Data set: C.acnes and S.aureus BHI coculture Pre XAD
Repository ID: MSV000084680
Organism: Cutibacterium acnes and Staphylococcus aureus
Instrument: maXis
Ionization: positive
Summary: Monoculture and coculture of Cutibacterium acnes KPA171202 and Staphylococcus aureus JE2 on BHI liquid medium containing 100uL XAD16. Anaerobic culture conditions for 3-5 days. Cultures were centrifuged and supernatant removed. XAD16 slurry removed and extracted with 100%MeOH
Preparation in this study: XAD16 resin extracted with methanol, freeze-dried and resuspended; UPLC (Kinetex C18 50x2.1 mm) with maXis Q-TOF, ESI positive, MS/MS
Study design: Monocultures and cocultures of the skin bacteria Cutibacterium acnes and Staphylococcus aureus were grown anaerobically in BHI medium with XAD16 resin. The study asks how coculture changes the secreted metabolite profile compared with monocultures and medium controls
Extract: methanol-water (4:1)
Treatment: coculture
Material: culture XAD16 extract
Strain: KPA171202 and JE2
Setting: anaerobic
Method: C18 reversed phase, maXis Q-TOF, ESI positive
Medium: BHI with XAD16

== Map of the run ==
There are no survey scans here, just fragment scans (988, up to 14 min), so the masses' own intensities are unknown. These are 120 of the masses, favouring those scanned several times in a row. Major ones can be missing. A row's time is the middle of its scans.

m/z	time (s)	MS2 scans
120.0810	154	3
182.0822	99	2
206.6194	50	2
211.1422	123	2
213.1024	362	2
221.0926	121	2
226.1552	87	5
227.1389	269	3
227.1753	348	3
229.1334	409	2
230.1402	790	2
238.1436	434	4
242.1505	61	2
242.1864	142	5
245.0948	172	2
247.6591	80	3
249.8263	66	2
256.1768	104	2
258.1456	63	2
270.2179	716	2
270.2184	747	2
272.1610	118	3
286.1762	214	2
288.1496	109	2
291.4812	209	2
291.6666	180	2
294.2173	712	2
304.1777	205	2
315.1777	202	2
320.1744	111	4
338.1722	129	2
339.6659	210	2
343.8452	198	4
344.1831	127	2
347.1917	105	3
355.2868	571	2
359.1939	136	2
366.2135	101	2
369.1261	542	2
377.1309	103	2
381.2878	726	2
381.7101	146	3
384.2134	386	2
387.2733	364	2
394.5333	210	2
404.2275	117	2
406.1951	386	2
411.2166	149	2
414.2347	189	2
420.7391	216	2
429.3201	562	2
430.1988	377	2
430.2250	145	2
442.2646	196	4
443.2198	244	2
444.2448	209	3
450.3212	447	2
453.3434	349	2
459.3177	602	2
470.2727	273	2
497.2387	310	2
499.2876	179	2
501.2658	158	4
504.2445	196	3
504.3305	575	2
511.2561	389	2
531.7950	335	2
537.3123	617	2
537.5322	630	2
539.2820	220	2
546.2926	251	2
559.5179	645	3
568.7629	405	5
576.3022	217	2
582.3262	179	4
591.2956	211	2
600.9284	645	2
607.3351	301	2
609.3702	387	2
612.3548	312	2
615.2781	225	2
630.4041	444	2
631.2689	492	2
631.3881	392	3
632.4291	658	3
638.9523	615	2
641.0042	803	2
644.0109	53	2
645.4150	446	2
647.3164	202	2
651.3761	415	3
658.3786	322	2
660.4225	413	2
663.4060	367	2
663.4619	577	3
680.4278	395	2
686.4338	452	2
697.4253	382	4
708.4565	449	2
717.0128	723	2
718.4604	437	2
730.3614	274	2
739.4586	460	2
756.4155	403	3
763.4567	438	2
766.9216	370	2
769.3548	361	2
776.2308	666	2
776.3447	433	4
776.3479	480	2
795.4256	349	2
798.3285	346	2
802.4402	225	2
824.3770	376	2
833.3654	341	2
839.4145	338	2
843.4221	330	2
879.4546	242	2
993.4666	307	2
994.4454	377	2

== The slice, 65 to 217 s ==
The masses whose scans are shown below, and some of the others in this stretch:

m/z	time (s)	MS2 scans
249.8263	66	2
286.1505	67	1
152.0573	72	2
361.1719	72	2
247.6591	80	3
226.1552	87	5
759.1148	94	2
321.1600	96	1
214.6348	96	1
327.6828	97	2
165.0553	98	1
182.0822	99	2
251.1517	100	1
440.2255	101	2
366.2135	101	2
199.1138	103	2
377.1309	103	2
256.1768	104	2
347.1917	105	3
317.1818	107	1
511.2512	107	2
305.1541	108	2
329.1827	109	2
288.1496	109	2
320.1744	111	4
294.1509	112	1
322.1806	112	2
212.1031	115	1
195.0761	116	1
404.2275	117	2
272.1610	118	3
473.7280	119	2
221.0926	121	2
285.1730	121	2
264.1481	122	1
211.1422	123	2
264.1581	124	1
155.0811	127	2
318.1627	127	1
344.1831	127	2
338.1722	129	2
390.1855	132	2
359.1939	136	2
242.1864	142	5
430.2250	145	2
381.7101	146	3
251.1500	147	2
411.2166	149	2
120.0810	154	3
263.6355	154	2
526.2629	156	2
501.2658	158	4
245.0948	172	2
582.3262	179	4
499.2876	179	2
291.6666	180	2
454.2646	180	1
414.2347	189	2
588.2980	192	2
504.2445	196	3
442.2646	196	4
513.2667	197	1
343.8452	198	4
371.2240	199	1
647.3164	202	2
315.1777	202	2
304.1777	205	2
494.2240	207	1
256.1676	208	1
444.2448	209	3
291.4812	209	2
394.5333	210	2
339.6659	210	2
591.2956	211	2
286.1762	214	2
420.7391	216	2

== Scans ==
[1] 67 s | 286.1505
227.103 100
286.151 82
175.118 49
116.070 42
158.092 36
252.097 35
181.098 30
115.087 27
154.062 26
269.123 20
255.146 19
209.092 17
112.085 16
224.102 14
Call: Ion C11H20N5O4+, likely [M+H]+ of C11H19N5O4; structure open. Likely class: Carboxylic acids and derivatives.
Structure candidates for C11H19N5O4 [M+H]+, most likely first:
- NC(N)=NCCCC(NC(=O)C1CCC(=O)N1)C(=O)O, p=20%
- not listed, p=80%
Peak assignments:
- 115.087 = C5H11N2O+
- 116.070 = C5H10NO2+
- 154.062 = C8H10O3+•
- 158.092 = C6H12N3O2+
- 175.118 = C6H15N4O2+
- 209.092 = C10H13N2O3+ (CH7N3O lost)
- 224.102 = C10H14N3O3+ (CH6N2O lost)
- 227.103 = C10H15N2O4+ (CH5N3 lost)
- 269.123 = C11H17N4O4+ (NH3 lost)
- 286.151 = precursor

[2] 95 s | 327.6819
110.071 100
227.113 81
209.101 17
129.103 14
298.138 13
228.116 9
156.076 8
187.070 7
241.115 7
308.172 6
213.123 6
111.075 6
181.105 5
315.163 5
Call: No annotation.

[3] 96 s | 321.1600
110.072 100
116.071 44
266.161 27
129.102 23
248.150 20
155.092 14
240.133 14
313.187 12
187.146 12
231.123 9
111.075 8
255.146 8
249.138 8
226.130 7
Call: By mass alone: 155.092 C6H11N4O+, 129.102 C6H13N2O+, 116.071 C5H10NO2+.

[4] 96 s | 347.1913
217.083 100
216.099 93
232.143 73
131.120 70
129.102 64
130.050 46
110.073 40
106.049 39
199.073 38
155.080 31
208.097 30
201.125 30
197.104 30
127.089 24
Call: Ion C14H27N4O6+, likely [M+H]+ of C14H26N4O6; structure open.
Peak assignments:
- 106.049 = C3H8NO3+
- 129.102 = C6H13N2O+
- 130.050 = C5H8NO3+
- 197.104 = C8H13N4O2+
- 201.125 = C12H15N3+•
- 208.097 = C11H14NO3+

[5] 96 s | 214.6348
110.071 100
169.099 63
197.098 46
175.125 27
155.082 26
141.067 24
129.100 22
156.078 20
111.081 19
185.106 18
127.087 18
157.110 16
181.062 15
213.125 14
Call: Unknown.

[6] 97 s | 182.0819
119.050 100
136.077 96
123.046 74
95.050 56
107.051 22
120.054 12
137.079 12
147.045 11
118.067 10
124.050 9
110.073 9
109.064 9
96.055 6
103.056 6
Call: Ion formula probably C9H12NO3+. This ion alone may not settle the call.

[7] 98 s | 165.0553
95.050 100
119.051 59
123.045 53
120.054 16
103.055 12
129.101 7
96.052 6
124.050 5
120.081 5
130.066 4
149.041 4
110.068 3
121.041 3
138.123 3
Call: Neutral losses: C2H2O to 123.045, CH2O2 to 119.051. By mass alone: 103.055 C8H7+, 95.050 C6H7O+.

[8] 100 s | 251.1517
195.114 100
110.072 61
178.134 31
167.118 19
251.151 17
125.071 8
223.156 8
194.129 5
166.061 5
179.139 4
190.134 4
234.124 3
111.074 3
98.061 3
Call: Ion C12H19N4O2+, likely [M+H]+ of C12H18N4O2; structure open.
Structure candidates for C12H18N4O2 [M+H]+, most likely first:
- Cyclo(histidyl-leucyl), CC(C)CC1NC(=O)C(Cc2cnc[nH]2)NC1=O, p=37%
- not listed, p=63%
Peak assignments:
- 110.072 = C5H8N3+
- 125.071 = C6H9N2O+
- 166.061 = C7H8N3O2+ (C5H11N lost)
- 167.118 = C9H15N2O+ (C3H4N2O lost)
- 178.134 = C10H16N3+ (C2H3NO2 lost)
- 190.134 = C11H16N3+ (CH3NO2 lost)
- 194.129 = C10H16N3O+ (C2H3NO lost)
- 195.114 = C10H15N2O2+ (C2H4N2 lost)
- 223.156 = C11H19N4O+ (CO lost)
- 251.151 = precursor

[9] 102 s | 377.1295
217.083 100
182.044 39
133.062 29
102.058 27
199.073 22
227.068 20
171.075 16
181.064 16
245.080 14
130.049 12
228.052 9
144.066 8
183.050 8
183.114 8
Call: Tentatively Asp-Glu-Asn, NC(=O)CC(NC(=O)C(CCC(=O)O)NC(=O)C(N)CC(=O)O)C(=O)O or a related isomer (C13H20N4O9, [M+H]+).
Peak assignments:
- 130.049 = C5H8NO3+
- 144.066 = C6H10NO3+
- 181.064 = C11H7N3+•
- 182.044 = C8H8NO4+
- 217.083 = C8H13N2O5+
- 227.068 = C12H9N3O2+•
- 245.080 = C12H11N3O3+•

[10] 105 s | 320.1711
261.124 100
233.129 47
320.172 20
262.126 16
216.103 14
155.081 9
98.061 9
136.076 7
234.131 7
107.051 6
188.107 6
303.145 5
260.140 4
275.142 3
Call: Tentatively N=C(N)NCCCC1NC(=O)C(Cc2ccc(O)cc2)NC1=O or a related isomer (C15H21N5O3, [M+H]+).
Peak assignments:
- 98.061 = C5H8NO+
- 136.076 = C8H10NO+
- 155.081 = C7H11N2O2+
- 188.107 = C12H14NO+
- 233.129 = C13H17N2O2+ (C2H5N3O lost)
- 260.140 = C14H18N3O2+ (CH4N2O lost)
- 261.124 = C14H17N2O3+ (CH5N3 lost)
- 303.145 = C15H19N4O3+ (NH3 lost)
- 320.172 = precursor

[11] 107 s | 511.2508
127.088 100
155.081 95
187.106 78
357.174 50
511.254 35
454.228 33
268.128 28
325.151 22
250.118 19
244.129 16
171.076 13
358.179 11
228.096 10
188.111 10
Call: The ion is C22H35N6O8+. Likely class: Polypeptides.
Peak assignments:
- 155.081 = C7H11N2O2+
- 171.076 = C7H11N2O3+
- 244.129 = C10H18N3O4+
- 250.118 = C12H16N3O3+
- 268.128 = C12H18N3O4+
- 325.151 = C14H21N4O5+
- 357.174 = C10H25N6O8+
- 454.228 = C20H32N5O7+ (C2H3NO lost)
- 511.254 = precursor

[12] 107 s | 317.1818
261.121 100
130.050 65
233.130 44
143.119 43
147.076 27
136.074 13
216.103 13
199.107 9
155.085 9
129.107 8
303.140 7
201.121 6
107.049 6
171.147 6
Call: By mass alone: 147.076 C5H11N2O3+, 130.050 C5H8NO3+.

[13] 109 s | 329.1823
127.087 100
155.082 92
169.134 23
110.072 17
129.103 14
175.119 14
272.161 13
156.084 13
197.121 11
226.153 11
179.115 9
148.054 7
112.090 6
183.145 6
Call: Ion C14H25N4O5+, likely [M+H]+ of C14H24N4O5; structure open. Likely class: Polypeptides.
Structure candidates for C14H24N4O5 [M+H]+, most likely first:
- CC(C)C(NC(=O)C1CCCN1C(=O)CN)C(=O)NCC(=O)O (in silico), p=17%
- not listed, p=83%
Peak assignments:
- 127.087 = C6H11N2O+
- 129.103 = C6H13N2O+
- 155.082 = C7H11N2O2+
- 169.134 = C9H17N2O+
- 175.119 = C6H15N4O2+
- 272.161 = C12H22N3O4+ (C2H3NO lost)

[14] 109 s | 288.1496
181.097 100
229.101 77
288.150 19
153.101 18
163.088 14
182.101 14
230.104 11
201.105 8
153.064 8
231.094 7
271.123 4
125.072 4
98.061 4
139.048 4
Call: Ion C11H22N5O2S+, likely [M+H]+ of C11H21N5O2S; structure open.
Structure candidates for C11H21N5O2S [M+H]+, most likely first:
- CSCCC1NC(=O)C(CCCNC(=N)N)NC1=O (in silico), p=20%
- not listed, p=80%
Peak assignments:
- 153.101 = C8H13N2O+
- 163.088 = C9H11N2O+
- 181.097 = C9H13N2O2+
- 201.105 = C9H17N2OS+ (C2H5N3O lost)
- 229.101 = C10H17N2O2S+ (CH5N3 lost)
- 271.123 = C11H19N4O2S+ (NH3 lost)
- 288.150 = precursor

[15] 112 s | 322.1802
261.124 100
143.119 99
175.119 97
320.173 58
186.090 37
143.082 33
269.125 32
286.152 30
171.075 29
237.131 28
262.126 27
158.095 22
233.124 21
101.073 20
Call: No annotation.

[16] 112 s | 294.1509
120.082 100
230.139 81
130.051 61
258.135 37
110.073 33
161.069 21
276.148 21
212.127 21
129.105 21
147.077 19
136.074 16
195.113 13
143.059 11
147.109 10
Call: By mass alone: 120.082 C8H10N+.

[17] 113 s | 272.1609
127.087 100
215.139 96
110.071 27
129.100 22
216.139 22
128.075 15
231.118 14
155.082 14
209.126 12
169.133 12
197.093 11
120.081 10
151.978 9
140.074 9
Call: Ion C12H22N3O4+, likely [M+H]+ of C12H21N3O4; structure open.
Structure candidates for C12H21N3O4 [M+H]+, most likely first:
- Gly-Pro-Val, CC(C)C(NC(=O)C1CCCN1C(=O)CN)C(=O)O, p=21%
- not listed, p=79%
Peak assignments:
- 110.071 = C5H8N3+
- 120.081 = C8H10N+
- 127.087 = C6H11N2O+
- 155.082 = C7H11N2O2+
- 169.133 = C9H17N2O+
- 215.139 = C10H19N2O3+ (C2H3NO lost)

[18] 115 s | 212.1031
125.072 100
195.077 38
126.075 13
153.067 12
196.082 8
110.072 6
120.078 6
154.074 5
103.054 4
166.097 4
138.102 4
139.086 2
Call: Ion C9H14N3O3+, likely [M+H]+ of C9H13N3O3; structure open. Likely class: Carboxylic acids and derivatives.
Structure candidates for C9H13N3O3 [M+H]+, most likely first:
- NC(=O)CC1NC(=O)C2CCCN2C1=O (in silico), p=6%
- 2-amino-3-(4,6-dimethyl-2-oxopyrimidin-1-yl)propanoic acid, Cc1cc(C)n(CC(N)C(=O)O)c(=O)n1, p=4%
- not listed, p=90%
Peak assignments:
- 103.054 = C8H7+
- 110.072 = C5H8N3+
- 125.072 = C6H9N2O+ (C3H5NO2 lost)
- 153.067 = C7H9N2O2+ (C2H5NO lost)
- 195.077 = C9H11N2O3+ (NH3 lost)

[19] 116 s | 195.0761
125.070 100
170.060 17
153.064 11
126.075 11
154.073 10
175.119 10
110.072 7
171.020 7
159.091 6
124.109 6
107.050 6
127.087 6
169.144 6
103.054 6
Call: Appears at about the same time as scan 18, and together they fit one molecule, C9H13N3O3, as [M+H]+ there and [M+H-NH3]+ here. That would make the ion C9H11N2O3+.
Peak assignments:
- 103.054 = C8H7+ (CH4N2O3 lost)
- 107.050 = C7H7O+ (C2H4N2O2 lost)
- 125.070 = C6H9N2O+ (C3H2O2 lost)
- 154.073 = C7H10N2O2+•

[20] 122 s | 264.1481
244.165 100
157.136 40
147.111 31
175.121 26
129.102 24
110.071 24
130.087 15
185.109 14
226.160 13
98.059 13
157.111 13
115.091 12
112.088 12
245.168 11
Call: By mass alone: 130.087 C6H12NO2+, 110.071 C5H8N3+.

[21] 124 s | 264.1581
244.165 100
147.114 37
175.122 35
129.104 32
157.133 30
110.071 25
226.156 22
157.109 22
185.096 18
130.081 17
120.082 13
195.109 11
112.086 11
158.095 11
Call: Ion formula probably C15H22NO3+. The call may need more than this one scan. Some main peaks are unassigned, so the spectrum may be mixed.

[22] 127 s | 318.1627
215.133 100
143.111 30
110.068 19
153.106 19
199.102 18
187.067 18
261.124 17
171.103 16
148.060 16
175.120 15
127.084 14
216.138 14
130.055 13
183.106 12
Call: Ranked ion formulas (unconfirmed): C17H24N3OS+ 0.16.

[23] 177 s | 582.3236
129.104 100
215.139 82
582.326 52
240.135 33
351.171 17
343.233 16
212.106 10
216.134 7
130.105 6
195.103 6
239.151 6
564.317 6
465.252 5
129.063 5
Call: Ion C26H44N7O8+, likely [M+H]+ of C26H43N7O8; structure open. Likely class: Polypeptides.
Structure candidates for C26H43N7O8 [M+H]+, most likely first:
- CC(C)C(NC(=O)C1CCCN1C(=O)C(CCCCN)NC(=O)C(CCC(N)=O)NC(=O)C1CCC(=O)N1)C(=O)O (in silico), p=17%
- not listed, p=83%
Peak assignments:
- 212.106 = C14H14NO+
- 215.139 = C10H19N2O3+
- 216.134 = C9H18N3O3+
- 239.151 = C11H19N4O2+
- 240.135 = C11H18N3O3+
- 343.233 = C16H31N4O4+
- 582.326 = precursor

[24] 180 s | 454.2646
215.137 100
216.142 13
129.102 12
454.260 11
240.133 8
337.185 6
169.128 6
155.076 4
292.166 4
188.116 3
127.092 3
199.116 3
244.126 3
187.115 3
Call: Ion C21H36N5O6+, likely [M+H]+ of C21H35N5O6; structure open. Likely class: Polypeptides.
Structure candidates for C21H35N5O6 [M+H]+, most likely first:
- CC(C)C(NC(=O)C1CCCN1C(=O)C(CCCCN)NC(=O)C1CCC(=O)N1)C(=O)O (in silico), p=22%
- not listed, p=78%
Peak assignments:
- 129.102 = C6H13N2O+
- 337.185 = C16H25N4O4+

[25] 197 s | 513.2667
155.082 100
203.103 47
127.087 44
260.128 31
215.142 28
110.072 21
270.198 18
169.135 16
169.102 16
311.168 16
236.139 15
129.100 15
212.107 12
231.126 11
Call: By mass alone: 127.087 C6H11N2O+.

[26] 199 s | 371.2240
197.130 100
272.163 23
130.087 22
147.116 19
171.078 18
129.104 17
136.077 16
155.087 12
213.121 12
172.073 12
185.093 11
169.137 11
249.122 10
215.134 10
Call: By mass alone: 147.116 C11H15+, 130.087 C6H12NO2+.

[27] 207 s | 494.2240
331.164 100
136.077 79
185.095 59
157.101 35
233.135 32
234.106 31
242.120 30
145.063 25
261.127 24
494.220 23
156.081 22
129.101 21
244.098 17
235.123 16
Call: Tentatively CC(NC(=O)CNC(=O)C(CO)NC(=O)C1CCCN1C(=O)C(N)Cc1ccc(O)cc1)C(=O)O or a related isomer (C22H31N5O8, [M+H]+).
Peak assignments:
- 129.101 = C6H13N2O+
- 145.063 = C8H7N3+•
- 156.081 = C11H10N+
- 157.101 = C12H13+
- 185.095 = C11H11N3+•
- 235.123 = C16H15N2+
- 244.098 = C14H14NO3+
- 261.127 = C19H17O+
- 331.164 = C18H23N2O4+
- 494.220 = precursor

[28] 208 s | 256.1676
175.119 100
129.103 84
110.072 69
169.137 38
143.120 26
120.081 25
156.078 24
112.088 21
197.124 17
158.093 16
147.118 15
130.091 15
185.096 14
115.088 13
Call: By mass alone: 129.103 C6H13N2O+, 120.081 C8H10N+.

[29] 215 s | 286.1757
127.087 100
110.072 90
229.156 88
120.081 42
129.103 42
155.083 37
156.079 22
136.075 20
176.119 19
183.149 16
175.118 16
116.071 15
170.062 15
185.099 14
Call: Ion C13H24N3O4+, likely [M+H]+ of C13H23N3O4; structure open.
Structure candidates for C13H23N3O4 [M+H]+, most likely first:
- Gly-Pro-Ile, CCC(C)C(NC(=O)C1CCCN1C(=O)CN)C(=O)O, p=14%
- Gly-Pro-Leu, CC(C)CC(NC(=O)C1CCCN1C(=O)CN)C(=O)O, p=8%
- not listed, p=78%
Peak assignments:
- 116.071 = C5H10NO2+
- 120.081 = C8H10N+
- 127.087 = C6H11N2O+
- 129.103 = C6H13N2O+
- 136.075 = C8H10NO+
- 176.119 = C10H14N3+
- 183.149 = C10H19N2O+
- 229.156 = C11H21N2O3+ (C2H3NO lost)

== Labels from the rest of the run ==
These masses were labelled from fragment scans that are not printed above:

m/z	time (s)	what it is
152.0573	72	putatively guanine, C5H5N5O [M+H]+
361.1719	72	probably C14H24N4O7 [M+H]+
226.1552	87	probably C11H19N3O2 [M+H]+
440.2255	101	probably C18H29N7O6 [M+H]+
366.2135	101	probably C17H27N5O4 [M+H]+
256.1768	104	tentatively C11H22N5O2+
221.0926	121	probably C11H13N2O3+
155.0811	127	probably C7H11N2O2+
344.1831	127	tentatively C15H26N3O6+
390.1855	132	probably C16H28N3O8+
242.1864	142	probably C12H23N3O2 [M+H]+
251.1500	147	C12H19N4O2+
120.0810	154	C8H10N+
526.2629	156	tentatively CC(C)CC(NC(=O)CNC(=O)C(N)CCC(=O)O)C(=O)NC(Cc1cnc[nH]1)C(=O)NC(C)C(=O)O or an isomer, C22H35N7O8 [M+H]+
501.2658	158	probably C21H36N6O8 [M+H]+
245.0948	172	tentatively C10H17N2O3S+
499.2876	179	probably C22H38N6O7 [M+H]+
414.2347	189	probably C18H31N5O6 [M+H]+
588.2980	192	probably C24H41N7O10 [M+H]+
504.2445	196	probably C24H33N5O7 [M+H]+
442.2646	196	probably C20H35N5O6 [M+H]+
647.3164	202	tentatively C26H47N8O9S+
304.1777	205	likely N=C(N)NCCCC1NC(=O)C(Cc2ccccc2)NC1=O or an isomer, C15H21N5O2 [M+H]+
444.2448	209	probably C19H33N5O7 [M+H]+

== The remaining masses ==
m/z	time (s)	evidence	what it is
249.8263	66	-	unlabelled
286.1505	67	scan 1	probably C11H19N5O4 [M+H]+
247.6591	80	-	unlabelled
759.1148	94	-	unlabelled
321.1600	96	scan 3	unlabelled
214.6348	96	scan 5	unlabelled
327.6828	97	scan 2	unlabelled
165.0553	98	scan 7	unlabelled
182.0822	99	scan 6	tentatively C9H12NO3+
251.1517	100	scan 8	probably C12H18N4O2 [M+H]+
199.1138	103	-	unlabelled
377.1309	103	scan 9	tentatively Asp-Glu-Asn or an isomer, C13H20N4O9 [M+H]+
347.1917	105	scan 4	probably C14H26N4O6 [M+H]+
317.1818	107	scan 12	unlabelled
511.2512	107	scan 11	C22H35N6O8+
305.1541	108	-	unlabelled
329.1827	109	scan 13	probably C14H24N4O5 [M+H]+
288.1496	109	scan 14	probably C11H21N5O2S [M+H]+
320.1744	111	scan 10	tentatively N=C(N)NCCCC1NC(=O)C(Cc2ccc(O)cc2)NC1=O or an isomer, C15H21N5O3 [M+H]+
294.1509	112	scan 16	unlabelled
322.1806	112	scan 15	unlabelled
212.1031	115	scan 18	probably C9H13N3O3 [M+H]+
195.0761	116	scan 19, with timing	probably [M+H-NH3]+ of the molecule that gives 212.1031 (C9H13N3O3)
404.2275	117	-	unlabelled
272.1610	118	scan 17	probably C12H21N3O4 [M+H]+
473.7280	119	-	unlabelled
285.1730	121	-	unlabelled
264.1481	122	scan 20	unlabelled
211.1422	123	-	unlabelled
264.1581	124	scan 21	tentatively C15H22NO3+ (the spectrum may be mixed)
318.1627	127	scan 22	unlabelled
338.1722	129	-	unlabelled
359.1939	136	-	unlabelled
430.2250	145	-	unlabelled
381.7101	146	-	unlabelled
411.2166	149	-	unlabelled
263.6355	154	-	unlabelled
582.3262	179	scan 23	probably C26H43N7O8 [M+H]+
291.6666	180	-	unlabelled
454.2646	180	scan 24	probably C21H35N5O6 [M+H]+
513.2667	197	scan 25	unlabelled
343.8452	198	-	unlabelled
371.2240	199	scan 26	unlabelled
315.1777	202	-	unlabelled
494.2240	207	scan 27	tentatively CC(NC(=O)CNC(=O)C(CO)NC(=O)C1CCCN1C(=O)C(N)Cc1ccc(O)cc1)C(=O)O or an isomer, C22H31N5O8 [M+H]+
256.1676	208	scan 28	unlabelled
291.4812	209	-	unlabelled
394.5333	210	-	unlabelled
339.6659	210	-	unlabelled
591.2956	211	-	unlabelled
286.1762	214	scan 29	probably C13H23N3O4 [M+H]+
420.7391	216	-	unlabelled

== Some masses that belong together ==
- At 115 s, 2 masses probably come from one molecule, C9H13N3O3: 212.1031 [M+H]+ and 195.0761 [M+H-NH3]+.